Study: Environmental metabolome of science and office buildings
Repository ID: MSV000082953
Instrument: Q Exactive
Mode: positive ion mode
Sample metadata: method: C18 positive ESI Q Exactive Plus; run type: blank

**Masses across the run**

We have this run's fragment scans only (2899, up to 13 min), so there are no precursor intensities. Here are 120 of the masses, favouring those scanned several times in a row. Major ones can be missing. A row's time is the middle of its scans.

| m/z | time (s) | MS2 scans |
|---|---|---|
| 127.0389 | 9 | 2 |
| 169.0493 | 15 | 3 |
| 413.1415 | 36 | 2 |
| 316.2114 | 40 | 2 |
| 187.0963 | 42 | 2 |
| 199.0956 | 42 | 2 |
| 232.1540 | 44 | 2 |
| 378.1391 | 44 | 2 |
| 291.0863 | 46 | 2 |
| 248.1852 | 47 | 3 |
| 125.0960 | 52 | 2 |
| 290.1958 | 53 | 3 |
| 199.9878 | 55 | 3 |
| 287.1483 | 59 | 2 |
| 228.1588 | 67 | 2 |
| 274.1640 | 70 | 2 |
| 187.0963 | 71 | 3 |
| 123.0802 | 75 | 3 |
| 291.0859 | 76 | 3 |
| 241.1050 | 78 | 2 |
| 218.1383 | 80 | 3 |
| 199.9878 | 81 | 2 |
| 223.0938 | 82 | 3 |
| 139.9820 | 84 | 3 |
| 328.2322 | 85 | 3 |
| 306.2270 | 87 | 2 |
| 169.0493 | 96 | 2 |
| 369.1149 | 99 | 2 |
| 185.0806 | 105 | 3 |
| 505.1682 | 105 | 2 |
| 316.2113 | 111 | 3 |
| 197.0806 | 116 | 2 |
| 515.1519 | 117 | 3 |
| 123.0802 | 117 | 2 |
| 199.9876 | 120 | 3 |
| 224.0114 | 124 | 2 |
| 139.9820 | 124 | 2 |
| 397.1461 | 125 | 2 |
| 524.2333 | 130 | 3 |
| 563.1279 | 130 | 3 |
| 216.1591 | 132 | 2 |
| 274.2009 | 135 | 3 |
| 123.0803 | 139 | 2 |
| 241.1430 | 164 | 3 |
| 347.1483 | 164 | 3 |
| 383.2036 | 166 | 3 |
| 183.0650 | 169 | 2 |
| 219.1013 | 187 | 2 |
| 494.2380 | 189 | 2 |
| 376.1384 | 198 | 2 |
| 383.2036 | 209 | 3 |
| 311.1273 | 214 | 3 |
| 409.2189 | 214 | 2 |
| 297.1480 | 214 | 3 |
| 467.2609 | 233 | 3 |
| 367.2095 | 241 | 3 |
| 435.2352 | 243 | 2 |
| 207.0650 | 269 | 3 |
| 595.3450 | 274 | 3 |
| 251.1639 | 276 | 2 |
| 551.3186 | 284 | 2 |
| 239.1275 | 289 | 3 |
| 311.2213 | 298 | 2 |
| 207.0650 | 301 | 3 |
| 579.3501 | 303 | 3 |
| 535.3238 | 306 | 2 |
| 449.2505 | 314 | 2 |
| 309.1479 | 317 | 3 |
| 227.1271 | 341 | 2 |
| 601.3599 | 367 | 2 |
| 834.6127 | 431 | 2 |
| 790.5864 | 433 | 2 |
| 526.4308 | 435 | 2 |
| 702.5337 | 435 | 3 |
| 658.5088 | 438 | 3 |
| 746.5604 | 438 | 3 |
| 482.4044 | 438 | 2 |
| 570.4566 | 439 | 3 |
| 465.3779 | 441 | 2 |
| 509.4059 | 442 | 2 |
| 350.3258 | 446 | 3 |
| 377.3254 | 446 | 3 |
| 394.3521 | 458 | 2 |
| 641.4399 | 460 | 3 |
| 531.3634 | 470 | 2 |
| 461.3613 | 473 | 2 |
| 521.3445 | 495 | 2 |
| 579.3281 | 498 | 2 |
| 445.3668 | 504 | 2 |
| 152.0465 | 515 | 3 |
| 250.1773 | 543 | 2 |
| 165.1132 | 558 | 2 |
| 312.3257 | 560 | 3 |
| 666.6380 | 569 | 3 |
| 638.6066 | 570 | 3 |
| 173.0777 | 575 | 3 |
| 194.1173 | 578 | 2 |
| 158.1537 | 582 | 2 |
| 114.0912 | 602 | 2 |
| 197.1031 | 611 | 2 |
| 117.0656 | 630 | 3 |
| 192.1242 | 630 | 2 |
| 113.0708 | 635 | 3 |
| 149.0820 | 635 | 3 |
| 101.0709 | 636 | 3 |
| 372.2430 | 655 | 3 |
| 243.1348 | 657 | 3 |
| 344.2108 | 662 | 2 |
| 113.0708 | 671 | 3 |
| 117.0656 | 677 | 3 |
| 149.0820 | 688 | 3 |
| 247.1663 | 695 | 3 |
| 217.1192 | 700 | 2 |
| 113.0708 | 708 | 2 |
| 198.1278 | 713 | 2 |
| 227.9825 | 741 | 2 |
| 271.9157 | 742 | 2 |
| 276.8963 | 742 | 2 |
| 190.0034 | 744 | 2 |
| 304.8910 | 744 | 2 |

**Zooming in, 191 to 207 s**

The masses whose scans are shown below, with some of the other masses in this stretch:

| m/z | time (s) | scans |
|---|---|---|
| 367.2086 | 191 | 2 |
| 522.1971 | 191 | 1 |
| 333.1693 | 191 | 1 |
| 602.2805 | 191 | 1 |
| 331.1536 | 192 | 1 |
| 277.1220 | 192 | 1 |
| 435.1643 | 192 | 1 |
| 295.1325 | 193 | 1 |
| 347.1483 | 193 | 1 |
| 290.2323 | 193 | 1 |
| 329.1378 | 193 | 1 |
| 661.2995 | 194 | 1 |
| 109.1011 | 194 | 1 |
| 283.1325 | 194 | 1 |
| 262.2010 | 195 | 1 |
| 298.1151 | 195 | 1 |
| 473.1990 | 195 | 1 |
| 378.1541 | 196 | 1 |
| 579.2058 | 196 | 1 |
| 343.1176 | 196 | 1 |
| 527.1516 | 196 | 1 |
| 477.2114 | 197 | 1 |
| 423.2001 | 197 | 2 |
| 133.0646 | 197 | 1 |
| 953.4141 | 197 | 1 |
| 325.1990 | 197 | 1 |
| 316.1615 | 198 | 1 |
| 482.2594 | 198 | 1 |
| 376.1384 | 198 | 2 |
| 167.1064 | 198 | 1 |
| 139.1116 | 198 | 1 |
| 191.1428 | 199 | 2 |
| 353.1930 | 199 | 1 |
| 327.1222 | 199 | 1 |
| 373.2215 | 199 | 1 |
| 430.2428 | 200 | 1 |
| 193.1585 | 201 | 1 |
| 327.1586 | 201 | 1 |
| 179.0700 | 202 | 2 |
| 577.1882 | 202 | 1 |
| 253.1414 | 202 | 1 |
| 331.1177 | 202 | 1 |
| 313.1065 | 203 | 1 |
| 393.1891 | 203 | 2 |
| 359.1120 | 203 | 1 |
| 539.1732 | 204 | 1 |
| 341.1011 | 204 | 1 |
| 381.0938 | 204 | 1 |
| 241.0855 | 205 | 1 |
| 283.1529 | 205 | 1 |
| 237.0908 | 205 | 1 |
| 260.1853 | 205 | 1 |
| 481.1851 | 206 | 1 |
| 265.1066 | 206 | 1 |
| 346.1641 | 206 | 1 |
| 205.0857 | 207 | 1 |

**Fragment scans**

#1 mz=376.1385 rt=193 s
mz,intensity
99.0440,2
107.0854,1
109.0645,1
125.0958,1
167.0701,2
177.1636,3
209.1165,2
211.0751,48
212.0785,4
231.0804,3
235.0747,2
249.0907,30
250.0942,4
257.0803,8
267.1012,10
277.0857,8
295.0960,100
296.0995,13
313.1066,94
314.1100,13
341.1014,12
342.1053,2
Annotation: Likely formula C19H18O7 ([M+NH4]+, ion C19H22NO7+).
Assigned peaks:
- 211.0751 C14H11O2+
- 249.0907 C17H13O2+
- 257.0803 C15H13O4+
- 267.1012 C17H15O3+
- 277.0857 C18H13O3+
- 295.0960 C18H15O4+
- 313.1066 C18H17O5+
- 341.1014 C19H17O6+

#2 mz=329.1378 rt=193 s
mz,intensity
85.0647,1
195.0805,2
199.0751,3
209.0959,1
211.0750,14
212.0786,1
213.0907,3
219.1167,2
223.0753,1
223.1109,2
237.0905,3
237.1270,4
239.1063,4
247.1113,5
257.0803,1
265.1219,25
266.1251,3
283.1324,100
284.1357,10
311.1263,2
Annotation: Composition C19H21O5+; not identified further.
Assigned peaks:
- 211.0750 C14H11O2+
- 239.1063 C16H15O2+
- 247.1113 C18H15O+
- 265.1219 C18H17O2+
- 283.1324 C18H19O3+

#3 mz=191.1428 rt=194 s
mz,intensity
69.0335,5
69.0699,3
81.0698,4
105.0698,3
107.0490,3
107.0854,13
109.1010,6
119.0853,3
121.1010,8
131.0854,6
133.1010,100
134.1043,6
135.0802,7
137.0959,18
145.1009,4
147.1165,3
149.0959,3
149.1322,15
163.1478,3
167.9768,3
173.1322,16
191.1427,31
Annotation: Composition C13H19O+; not identified further.
Assigned peaks:
- 69.0335 C4H5O+
- 107.0854 C8H11+
- 109.1010 C8H13+
- 121.1010 C9H13+
- 131.0854 C10H11+
- 133.1010 C10H13+
- 135.0802 C9H11O+
- 137.0959 C9H13O+
- 149.1322 C11H17+
- 173.1322 C13H17+
- 191.1427 C13H19O+ precursor

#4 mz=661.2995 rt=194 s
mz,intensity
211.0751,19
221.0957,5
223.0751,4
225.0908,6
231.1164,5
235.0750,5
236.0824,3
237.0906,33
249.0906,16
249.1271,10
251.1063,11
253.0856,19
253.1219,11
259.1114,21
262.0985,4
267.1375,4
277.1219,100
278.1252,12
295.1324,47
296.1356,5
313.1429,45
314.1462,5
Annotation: Composition C38H45O10+; not identified further.
Assigned peaks:
- 211.0751 C14H11O2+
- 221.0957 C16H13O+
- 225.0908 C15H13O2+
- 231.1164 C18H15+
- 235.0750 C16H11O2+
- 237.0906 C16H13O2+
- 249.0906 C17H13O2+
- 249.1271 C18H17O+
- 251.1063 C17H15O2+
- 253.0856 C16H13O3+
- 253.1219 C17H17O2+
- 259.1114 C19H15O+
- 267.1375 C18H19O2+
- 277.1219 C19H17O2+
- 295.1324 C19H19O3+
- 313.1429 C19H21O4+

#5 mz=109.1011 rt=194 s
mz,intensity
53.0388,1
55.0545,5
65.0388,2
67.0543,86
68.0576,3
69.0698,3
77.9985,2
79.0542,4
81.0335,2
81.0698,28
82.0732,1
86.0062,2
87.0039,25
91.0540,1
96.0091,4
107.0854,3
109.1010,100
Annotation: Composition C8H13+; not identified further.
Assigned peaks:
- 55.0545 C4H7+
- 67.0543 C5H7+
- 79.0542 C6H7+
- 81.0698 C6H9+
- 109.1010 C8H13+ precursor

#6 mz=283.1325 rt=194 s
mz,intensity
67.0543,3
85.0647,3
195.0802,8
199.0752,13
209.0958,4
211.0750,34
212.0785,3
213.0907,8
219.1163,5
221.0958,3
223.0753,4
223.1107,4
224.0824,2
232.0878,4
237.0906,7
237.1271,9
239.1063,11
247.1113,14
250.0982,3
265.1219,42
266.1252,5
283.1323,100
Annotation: Composition C18H19O3+; not identified further.
Assigned peaks:
- 67.0543 C5H7+
- 85.0647 C5H9O+
- 195.0802 C14H11O+
- 199.0752 C13H11O2+
- 209.0958 C15H13O+
- 211.0750 C14H11O2+
- 213.0907 C14H13O2+
- 219.1163 C17H15+
- 221.0958 C16H13O+
- 223.0753 C15H11O2+
- 223.1107 C16H15O+
- 237.0906 C16H13O2+
- 237.1271 C17H17O+
- 239.1063 C16H15O2+
- 247.1113 C18H15O+
- 265.1219 C18H17O2+
- 283.1323 C18H19O3+ precursor

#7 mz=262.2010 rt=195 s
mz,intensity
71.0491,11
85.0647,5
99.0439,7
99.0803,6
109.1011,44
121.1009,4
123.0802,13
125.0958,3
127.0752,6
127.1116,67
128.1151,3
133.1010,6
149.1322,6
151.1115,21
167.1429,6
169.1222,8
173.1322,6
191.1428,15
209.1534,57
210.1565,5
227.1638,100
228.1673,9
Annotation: Likely formula C13H24O4 ([M+NH4]+, ion C13H28NO4+).
Candidates for C13H24O4 [M+NH4]+, with the chance of each:
- CC(=O)CCC(O)C1(C)CCC(C(C)(C)O)O1: 0.11
- none of these: 0.89
Assigned peaks:
- 71.0491 C4H7O+
- 85.0647 C5H9O+
- 99.0439 C5H7O2+
- 99.0803 C6H11O+
- 109.1011 C8H13+
- 123.0802 C8H11O+
- 127.0752 C7H11O2+
- 127.1116 C8H15O+
- 133.1010 C10H13+
- 149.1322 C11H17+
- 151.1115 C10H15O+
- 167.1429 C11H19O+
- 169.1222 C10H17O2+
- 173.1322 C13H17+
- 191.1428 C13H19O+
- 209.1534 C13H21O2+
- 227.1638 C13H23O3+

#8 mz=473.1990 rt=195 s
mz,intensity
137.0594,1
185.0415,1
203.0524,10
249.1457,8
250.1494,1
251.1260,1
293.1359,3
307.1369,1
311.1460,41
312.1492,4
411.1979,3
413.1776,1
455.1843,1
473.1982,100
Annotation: Likely formula C20H34O11 ([M+Na]+, ion C20H34NaO11+).
Candidates for C20H34O11 [M+Na]+, with the chance of each:
- CC(CC=CCC(C)C(CC(=O)O)OC1OC(CO)C(O)C(O)C1O)C(O)CC(=O)O: 0.10
- none of these: 0.90
Assigned peaks:
- 203.0524 C6H12NaO6+
- 249.1457 C13H22NaO3+
- 293.1359 C14H22NaO5+
- 311.1460 C14H24NaO6+
- 411.1979 C19H32NaO8+
- 473.1982 C20H34NaO11+ precursor

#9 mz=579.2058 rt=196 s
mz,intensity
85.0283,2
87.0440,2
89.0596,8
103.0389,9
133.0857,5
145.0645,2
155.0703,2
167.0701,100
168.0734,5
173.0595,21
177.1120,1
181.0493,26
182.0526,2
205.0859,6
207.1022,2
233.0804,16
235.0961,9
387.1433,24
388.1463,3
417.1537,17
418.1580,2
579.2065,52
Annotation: Composition C28H35O13+; not identified further.
Candidates for C28H36O14 [M+H-H2O]+, with the chance of each:
- COc1cc(C2OCC3(OC4OC(CO)C(O)C(O)C4O)C(c4cc(OC)c(O)c(OC)c4)OCC23)cc(OC)c1O: 0.15
- none of these: 0.85
Assigned peaks:
- 89.0596 C4H9O2+
- 103.0389 C4H7O3+
- 133.0857 C6H13O3+
- 167.0701 C9H11O3+
- 173.0595 C11H9O2+
- 181.0493 C9H9O4+
- 205.0859 C12H13O3+
- 233.0804 C13H13O4+
- 235.0961 C13H15O4+
- 387.1433 C21H23O7+
- 417.1537 C22H25O8+
- 579.2065 C28H35O13+ precursor

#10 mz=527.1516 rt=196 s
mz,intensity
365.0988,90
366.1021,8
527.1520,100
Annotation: Best ion formula, uncertain: C25H28NaO11+.
Assigned peaks:
- 365.0988 C19H18NaO6+
- 527.1520 C25H28NaO11+ precursor

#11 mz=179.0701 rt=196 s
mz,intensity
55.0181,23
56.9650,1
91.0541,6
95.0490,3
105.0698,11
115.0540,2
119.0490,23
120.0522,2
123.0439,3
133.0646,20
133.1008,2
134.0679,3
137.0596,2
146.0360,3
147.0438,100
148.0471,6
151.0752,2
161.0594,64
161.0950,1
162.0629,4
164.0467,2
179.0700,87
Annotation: Coniferyl aldehyde, C10H10O3, [M+H]+, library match (level 2). SMILES COc1cc(C=CC=O)ccc1O.
Assigned peaks:
- 55.0181 C3H3O+
- 91.0541 C7H7+ benzyl/tropylium
- 95.0490 C6H7O+
- 105.0698 C8H9+
- 115.0540 C9H7+
- 119.0490 C8H7O+
- 123.0439 C7H7O2+ (*c1ccc(O)c(OC)c1)
- 133.0646 C9H9O+
- 137.0596 C8H9O2+
- 147.0438 C9H7O2+ coumaroyl acylium
- 151.0752 C9H11O2+
- 161.0594 C10H9O2+
- 179.0700 C10H11O3+ precursor

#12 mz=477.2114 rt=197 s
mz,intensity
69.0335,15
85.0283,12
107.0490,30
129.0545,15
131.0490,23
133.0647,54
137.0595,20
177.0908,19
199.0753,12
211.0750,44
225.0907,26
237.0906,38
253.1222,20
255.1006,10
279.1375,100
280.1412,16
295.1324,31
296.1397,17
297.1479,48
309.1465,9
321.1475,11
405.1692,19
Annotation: Likely formula C25H32O9 ([M+H]+, ion C25H33O9+).
Assigned peaks:
- 69.0335 C4H5O+
- 85.0283 C4H5O2+
- 107.0490 C7H7O+
- 129.0545 C6H9O3+
- 131.0490 C9H7O+
- 133.0647 C9H9O+
- 137.0595 C8H9O2+
- 177.0908 C11H13O2+
- 199.0753 C13H11O2+
- 211.0750 C14H11O2+
- 225.0907 C15H13O2+
- 237.0906 C16H13O2+
- 253.1222 C17H17O2+
- 255.1006 C16H15O3+
- 279.1375 C19H19O2+
- 295.1324 C19H19O3+
- 296.1397 C19H20O3+•
- 297.1479 C19H21O3+
- 405.1692 C25H25O5+

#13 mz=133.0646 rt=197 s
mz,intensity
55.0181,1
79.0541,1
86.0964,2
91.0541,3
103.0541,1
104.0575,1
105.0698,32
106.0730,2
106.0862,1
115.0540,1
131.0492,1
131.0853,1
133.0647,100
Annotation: Composition C9H9O+; not identified further. Possibly formed in the source.
Assigned peaks:
- 91.0541 C7H7+
- 105.0698 C8H9+
- 133.0647 C9H9O+ precursor

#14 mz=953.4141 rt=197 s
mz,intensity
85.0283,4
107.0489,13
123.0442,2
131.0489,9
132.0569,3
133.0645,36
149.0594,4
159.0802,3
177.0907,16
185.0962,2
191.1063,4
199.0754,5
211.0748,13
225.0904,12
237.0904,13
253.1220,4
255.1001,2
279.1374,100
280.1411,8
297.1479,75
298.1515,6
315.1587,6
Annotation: Elutes with scan 12, and the two masses fit one molecule, C25H32O9, as [M+H]+ there and [2M+H]+ here. The ion is then C50H65O18+.
Candidates for C25H32O9 [2M+H]+, with the chance of each:
- OCC1OC(OC2CCc3ccc(O)c(c3)-c3cc(ccc3O)CCC(O)C2)C(O)C(O)C1O: 0.24
- none of these: 0.76
Assigned peaks:
- 107.0489 C7H7O+
- 131.0489 C9H7O+
- 133.0645 C9H9O+
- 177.0907 C11H13O2+
- 191.1063 C12H15O2+
- 199.0754 C13H11O2+
- 211.0748 C14H11O2+
- 225.0904 C15H13O2+
- 237.0904 C16H13O2+
- 253.1220 C17H17O2+
- 279.1374 C19H19O2+
- 297.1479 C19H21O3+
- 315.1587 C19H23O4+

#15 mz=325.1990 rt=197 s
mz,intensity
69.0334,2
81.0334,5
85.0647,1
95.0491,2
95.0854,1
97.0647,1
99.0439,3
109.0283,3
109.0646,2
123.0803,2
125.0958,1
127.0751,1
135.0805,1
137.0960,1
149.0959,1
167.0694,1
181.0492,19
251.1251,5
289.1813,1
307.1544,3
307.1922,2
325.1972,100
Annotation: Fragments with one fitting formula: 149.0959 C10H13O+, 137.0960 C9H13O+, 135.0805 C9H11O+, 127.0751 C7H11O2+, 125.0958 C8H13O+, 123.0803 C8H11O+, 109.0646 C7H9O+, 109.0283 C6H5O2+, 99.0439 C5H7O2+, 97.0647 C6H9O+, 95.0854 C7H11+, 95.0491 C6H7O+, 85.0647 C5H9O+, 81.0334 C5H5O+, 69.0334 C4H5O+. No formula scored well. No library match.

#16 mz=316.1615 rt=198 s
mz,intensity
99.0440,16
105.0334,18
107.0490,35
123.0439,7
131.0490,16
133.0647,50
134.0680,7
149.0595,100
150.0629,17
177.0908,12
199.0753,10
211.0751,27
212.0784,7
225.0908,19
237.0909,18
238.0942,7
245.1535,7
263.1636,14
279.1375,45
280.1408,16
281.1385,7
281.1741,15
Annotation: Tentatively Platyphyllonol, O=C(CCc1ccc(O)cc1)CC(O)CCc1ccc(O)cc1 or a related isomer (C19H22O4, [M+H]+). What was isolated is the M+1 isotope of that ion.

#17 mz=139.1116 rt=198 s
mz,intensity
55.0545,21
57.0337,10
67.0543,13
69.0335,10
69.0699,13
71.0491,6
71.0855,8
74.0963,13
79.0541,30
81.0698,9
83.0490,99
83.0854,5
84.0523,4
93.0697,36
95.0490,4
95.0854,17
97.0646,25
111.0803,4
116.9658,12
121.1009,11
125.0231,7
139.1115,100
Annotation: Likely formula C9H14O ([M+H]+, ion C9H15O+).
Candidates for C9H14O [M+H]+, with the chance of each:
- 2,4-Nonadienal, CCCCC=CC=CC=O: 0.42
- 2-pentylfuran, CCCCCc1ccco1: 0.09
- none of these: 0.49
Assigned peaks:
- 55.0545 C4H7+
- 57.0337 C3H5O+
- 67.0543 C5H7+
- 69.0335 C4H5O+
- 69.0699 C5H9+
- 71.0491 C4H7O+
- 71.0855 C5H11+
- 79.0541 C6H7+
- 81.0698 C6H9+
- 83.0490 C5H7O+
- 83.0854 C6H11+
- 93.0697 C7H9+
- 95.0490 C6H7O+
- 95.0854 C7H11+
- 97.0646 C6H9O+
- 111.0803 C7H11O+
- 121.1009 C9H13+
- 139.1115 C9H15O+ precursor

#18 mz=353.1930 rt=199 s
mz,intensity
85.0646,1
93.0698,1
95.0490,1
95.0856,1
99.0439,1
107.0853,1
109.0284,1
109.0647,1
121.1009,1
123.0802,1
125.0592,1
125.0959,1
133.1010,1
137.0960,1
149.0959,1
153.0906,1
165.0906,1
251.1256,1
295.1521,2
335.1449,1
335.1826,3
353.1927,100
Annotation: Best ion formula, uncertain: C17H30NaO6+.
Assigned peaks:
- 85.0646 C5H9O+
- 93.0698 C7H9+
- 95.0490 C6H7O+
- 95.0856 C7H11+
- 99.0439 C5H7O2+
- 107.0853 C8H11+
- 109.0284 C6H5O2+
- 109.0647 C7H9O+
- 121.1009 C9H13+
- 123.0802 C8H11O+
- 125.0592 C7H9O2+
- 125.0959 C8H13O+
- 133.1010 C10H13+
- 137.0960 C9H13O+
- 149.0959 C10H13O+
- 153.0906 C9H13O2+
- 165.0906 C10H13O2+
- 251.1256 C12H20NaO4+
- 295.1521 C14H24NaO5+
- 335.1826 C17H28NaO5+
- 353.1927 C17H30NaO6+ precursor

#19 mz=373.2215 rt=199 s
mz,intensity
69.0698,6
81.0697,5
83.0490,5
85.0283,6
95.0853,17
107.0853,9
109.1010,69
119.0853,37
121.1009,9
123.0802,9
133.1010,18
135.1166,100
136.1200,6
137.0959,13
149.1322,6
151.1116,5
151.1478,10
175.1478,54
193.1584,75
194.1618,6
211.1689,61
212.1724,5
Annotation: Likely formula C19H32O7 ([M+H]+, ion C19H33O7+).
Candidates for C19H32O7 [M+H]+, with the chance of each:
- CC1=CC(=O)CC(C)(C)C1CCC(C)OC1OC(CO)C(O)C(O)C1O: 0.12
- none of these: 0.88
Assigned peaks:
- 69.0698 C5H9+
- 81.0697 C6H9+
- 83.0490 C5H7O+
- 85.0283 C4H5O2+
- 95.0853 C7H11+
- 107.0853 C8H11+
- 109.1010 C8H13+
- 119.0853 C9H11+
- 121.1009 C9H13+
- 123.0802 C8H11O+
- 133.1010 C10H13+
- 135.1166 C10H15+
- 137.0959 C9H13O+
- 149.1322 C11H17+
- 151.1116 C10H15O+
- 151.1478 C11H19+
- 175.1478 C13H19+
- 193.1584 C13H21O+
- 211.1689 C13H23O2+

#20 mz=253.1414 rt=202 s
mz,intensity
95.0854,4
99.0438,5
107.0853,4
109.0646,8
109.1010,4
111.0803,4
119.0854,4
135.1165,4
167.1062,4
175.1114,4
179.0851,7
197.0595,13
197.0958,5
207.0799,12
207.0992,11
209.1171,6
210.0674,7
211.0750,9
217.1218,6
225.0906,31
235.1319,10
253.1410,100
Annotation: Best ion formula, uncertain: C12H22NaO4+. This spectrum alone may not be enough to confirm it.

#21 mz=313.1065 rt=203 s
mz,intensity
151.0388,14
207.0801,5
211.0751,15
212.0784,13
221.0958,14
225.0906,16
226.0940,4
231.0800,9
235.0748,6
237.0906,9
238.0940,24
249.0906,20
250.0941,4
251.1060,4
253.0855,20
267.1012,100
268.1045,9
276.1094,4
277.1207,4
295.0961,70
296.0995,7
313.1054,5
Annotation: Composition C18H17O5+; not identified further.
Assigned peaks:
- 151.0388 C8H7O3+
- 207.0801 C15H11O+
- 211.0751 C14H11O2+
- 221.0958 C16H13O+
- 225.0906 C15H13O2+
- 231.0800 C17H11O+
- 235.0748 C16H11O2+
- 237.0906 C16H13O2+
- 249.0906 C17H13O2+
- 251.1060 C17H15O2+
- 253.0855 C16H13O3+
- 267.1012 C17H15O3+
- 295.0961 C18H15O4+
- 313.1054 C18H17O5+ precursor

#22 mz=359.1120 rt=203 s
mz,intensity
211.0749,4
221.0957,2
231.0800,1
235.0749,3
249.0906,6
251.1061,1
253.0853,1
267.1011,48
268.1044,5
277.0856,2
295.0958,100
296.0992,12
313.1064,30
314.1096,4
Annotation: Elutes with scan 1, and the two masses fit one molecule, C19H18O7, as [M+NH4]+ there and [M+H]+ here. That would make the ion C19H19O7+.
Assigned peaks:
- 211.0749 C14H11O2+
- 249.0906 C17H13O2+
- 267.1011 C17H15O3+
- 295.0958 C18H15O4+
- 313.1064 C18H17O5+

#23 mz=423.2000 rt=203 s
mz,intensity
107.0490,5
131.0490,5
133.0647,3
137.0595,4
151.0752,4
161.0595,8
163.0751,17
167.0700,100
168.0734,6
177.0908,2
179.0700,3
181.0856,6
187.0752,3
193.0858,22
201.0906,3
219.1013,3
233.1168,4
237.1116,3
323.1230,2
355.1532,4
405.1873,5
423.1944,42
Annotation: [M+H]+ of C22H30O8; best candidate, uncertain: 5,5'-Dimethoxysecoisolariciresinol, COc1cc(CC(CO)C(CO)Cc2cc(OC)c(O)c(OC)c2)cc(OC)c1O.
Candidates for C22H30O8 [M+H]+, with the chance of each:
- 5,5'-Dimethoxysecoisolariciresinol, COc1cc(CC(CO)C(CO)Cc2cc(OC)c(O)c(OC)c2)cc(OC)c1O: 0.56
- COc1cc(CC(O)C(O)CC(O)CCc2cc(OC)c(O)c(OC)c2)ccc1O: 0.04
- none of these: 0.40
Assigned peaks:
- 107.0490 C7H7O+
- 131.0490 C9H7O+
- 161.0595 C10H9O2+
- 163.0751 C10H11O2+
- 167.0700 C9H11O3+
- 181.0856 C10H13O3+
- 193.0858 C11H13O3+

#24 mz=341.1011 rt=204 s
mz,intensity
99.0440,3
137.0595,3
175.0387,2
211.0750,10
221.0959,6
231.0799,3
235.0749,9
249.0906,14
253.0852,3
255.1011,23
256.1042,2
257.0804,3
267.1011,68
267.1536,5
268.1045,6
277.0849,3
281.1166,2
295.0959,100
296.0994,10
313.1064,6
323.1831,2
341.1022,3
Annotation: Likely formula C19H16O6 ([M+H]+, ion C19H17O6+).
Assigned peaks:
- 211.0750 C14H11O2+
- 221.0959 C16H13O+
- 235.0749 C16H11O2+
- 249.0906 C17H13O2+
- 255.1011 C16H15O3+
- 267.1011 C17H15O3+
- 295.0959 C18H15O4+
- 313.1064 C18H17O5+
- 341.1022 C19H17O6+ precursor

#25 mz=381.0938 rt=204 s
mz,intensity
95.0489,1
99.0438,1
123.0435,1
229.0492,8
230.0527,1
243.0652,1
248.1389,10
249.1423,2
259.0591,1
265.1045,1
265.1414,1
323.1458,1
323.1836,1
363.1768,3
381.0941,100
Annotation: Composition C19H18NaO7+; not identified further. This ion alone may not settle the call.

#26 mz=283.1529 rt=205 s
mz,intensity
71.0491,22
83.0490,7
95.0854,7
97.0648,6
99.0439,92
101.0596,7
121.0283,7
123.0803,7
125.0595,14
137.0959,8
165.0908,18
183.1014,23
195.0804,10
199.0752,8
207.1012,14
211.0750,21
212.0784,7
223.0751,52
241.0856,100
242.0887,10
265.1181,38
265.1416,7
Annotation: Fragments with one fitting formula: 165.0908 C10H13O2+, 137.0959 C9H13O+, 125.0595 C7H9O2+, 123.0803 C8H11O+, 101.0596 C5H9O2+, 99.0439 C5H7O2+, 97.0648 C6H9O+, 95.0854 C7H11+, 83.0490 C5H7O+, 71.0491 C4H7O+. No formula scored well. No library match.

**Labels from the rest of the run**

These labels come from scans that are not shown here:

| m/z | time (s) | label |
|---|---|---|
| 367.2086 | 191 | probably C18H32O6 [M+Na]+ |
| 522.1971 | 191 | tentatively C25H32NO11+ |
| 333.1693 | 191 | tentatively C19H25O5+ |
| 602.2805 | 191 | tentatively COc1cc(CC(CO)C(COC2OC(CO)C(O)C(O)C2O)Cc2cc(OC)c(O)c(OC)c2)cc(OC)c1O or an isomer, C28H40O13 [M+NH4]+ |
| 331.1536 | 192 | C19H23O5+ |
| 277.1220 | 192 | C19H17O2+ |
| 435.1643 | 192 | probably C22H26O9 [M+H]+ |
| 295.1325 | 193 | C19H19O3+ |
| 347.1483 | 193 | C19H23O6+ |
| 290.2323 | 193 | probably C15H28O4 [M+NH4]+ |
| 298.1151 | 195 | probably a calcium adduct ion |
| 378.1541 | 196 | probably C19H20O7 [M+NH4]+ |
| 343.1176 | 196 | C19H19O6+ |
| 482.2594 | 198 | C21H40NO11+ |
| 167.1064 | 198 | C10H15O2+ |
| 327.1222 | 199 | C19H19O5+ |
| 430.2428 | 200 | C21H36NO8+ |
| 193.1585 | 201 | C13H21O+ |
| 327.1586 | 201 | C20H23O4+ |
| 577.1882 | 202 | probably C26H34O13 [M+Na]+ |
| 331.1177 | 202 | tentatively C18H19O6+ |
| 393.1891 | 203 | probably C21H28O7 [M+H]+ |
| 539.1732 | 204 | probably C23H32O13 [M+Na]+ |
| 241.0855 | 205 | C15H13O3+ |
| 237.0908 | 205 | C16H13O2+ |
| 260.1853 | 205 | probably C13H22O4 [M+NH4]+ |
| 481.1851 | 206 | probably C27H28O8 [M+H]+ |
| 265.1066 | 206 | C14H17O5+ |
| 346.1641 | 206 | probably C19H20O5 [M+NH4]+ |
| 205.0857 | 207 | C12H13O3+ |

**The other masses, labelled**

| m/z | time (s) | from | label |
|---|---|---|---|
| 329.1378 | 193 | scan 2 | C19H21O5+ |
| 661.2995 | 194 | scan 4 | C38H45O10+ |
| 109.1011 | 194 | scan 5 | C8H13+ |
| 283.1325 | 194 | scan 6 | C18H19O3+ |
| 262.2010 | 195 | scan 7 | probably C13H24O4 [M+NH4]+ |
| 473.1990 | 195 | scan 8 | probably C20H34O11 [M+Na]+ |
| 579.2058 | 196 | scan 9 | C28H35O13+ |
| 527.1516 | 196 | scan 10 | tentatively C25H28NaO11+ |
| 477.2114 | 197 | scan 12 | probably C25H32O9 [M+H]+ |
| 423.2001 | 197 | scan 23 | tentatively 5,5'-Dimethoxysecoisolariciresinol, C22H30O8 [M+H]+ |
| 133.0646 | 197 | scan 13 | C9H9O+ |
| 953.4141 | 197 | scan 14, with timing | probably [2M+H]+ of the molecule that gives 477.2114 (C25H32O9) |
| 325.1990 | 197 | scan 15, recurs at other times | not assigned (perhaps background, or a peak's tail) |
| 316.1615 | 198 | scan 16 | perhaps an isotope peak of C19H23O4+ |
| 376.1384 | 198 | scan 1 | probably C19H18O7 [M+NH4]+ |
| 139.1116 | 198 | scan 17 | probably C9H14O [M+H]+ |
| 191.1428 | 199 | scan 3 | C13H19O+ |
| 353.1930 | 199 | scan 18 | tentatively C17H30NaO6+ |
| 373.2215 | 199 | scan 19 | probably C19H32O7 [M+H]+ |
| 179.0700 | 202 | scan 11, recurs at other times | putatively Coniferyl aldehyde, C10H10O3 [M+H]+ (perhaps background, or a peak's tail) |
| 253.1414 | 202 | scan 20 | tentatively C12H22NaO4+ |
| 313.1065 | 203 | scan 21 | C18H17O5+ |
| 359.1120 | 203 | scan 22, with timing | probably [M+H]+ of the molecule that gives 376.1384 (C19H18O7) |
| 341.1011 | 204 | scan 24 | probably C19H16O6 [M+H]+ |
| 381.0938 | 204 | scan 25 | probably C19H18NaO7+ |
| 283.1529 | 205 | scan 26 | not assigned |

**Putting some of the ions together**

- At 197 s, 2 masses probably come from one molecule, C25H32O9: 477.2114 [M+H]+ and 953.4141 [2M+H]+.
- At 198 s, 2 masses probably come from one molecule, C19H18O7: 376.1384 [M+NH4]+ and 359.1120 [M+H]+.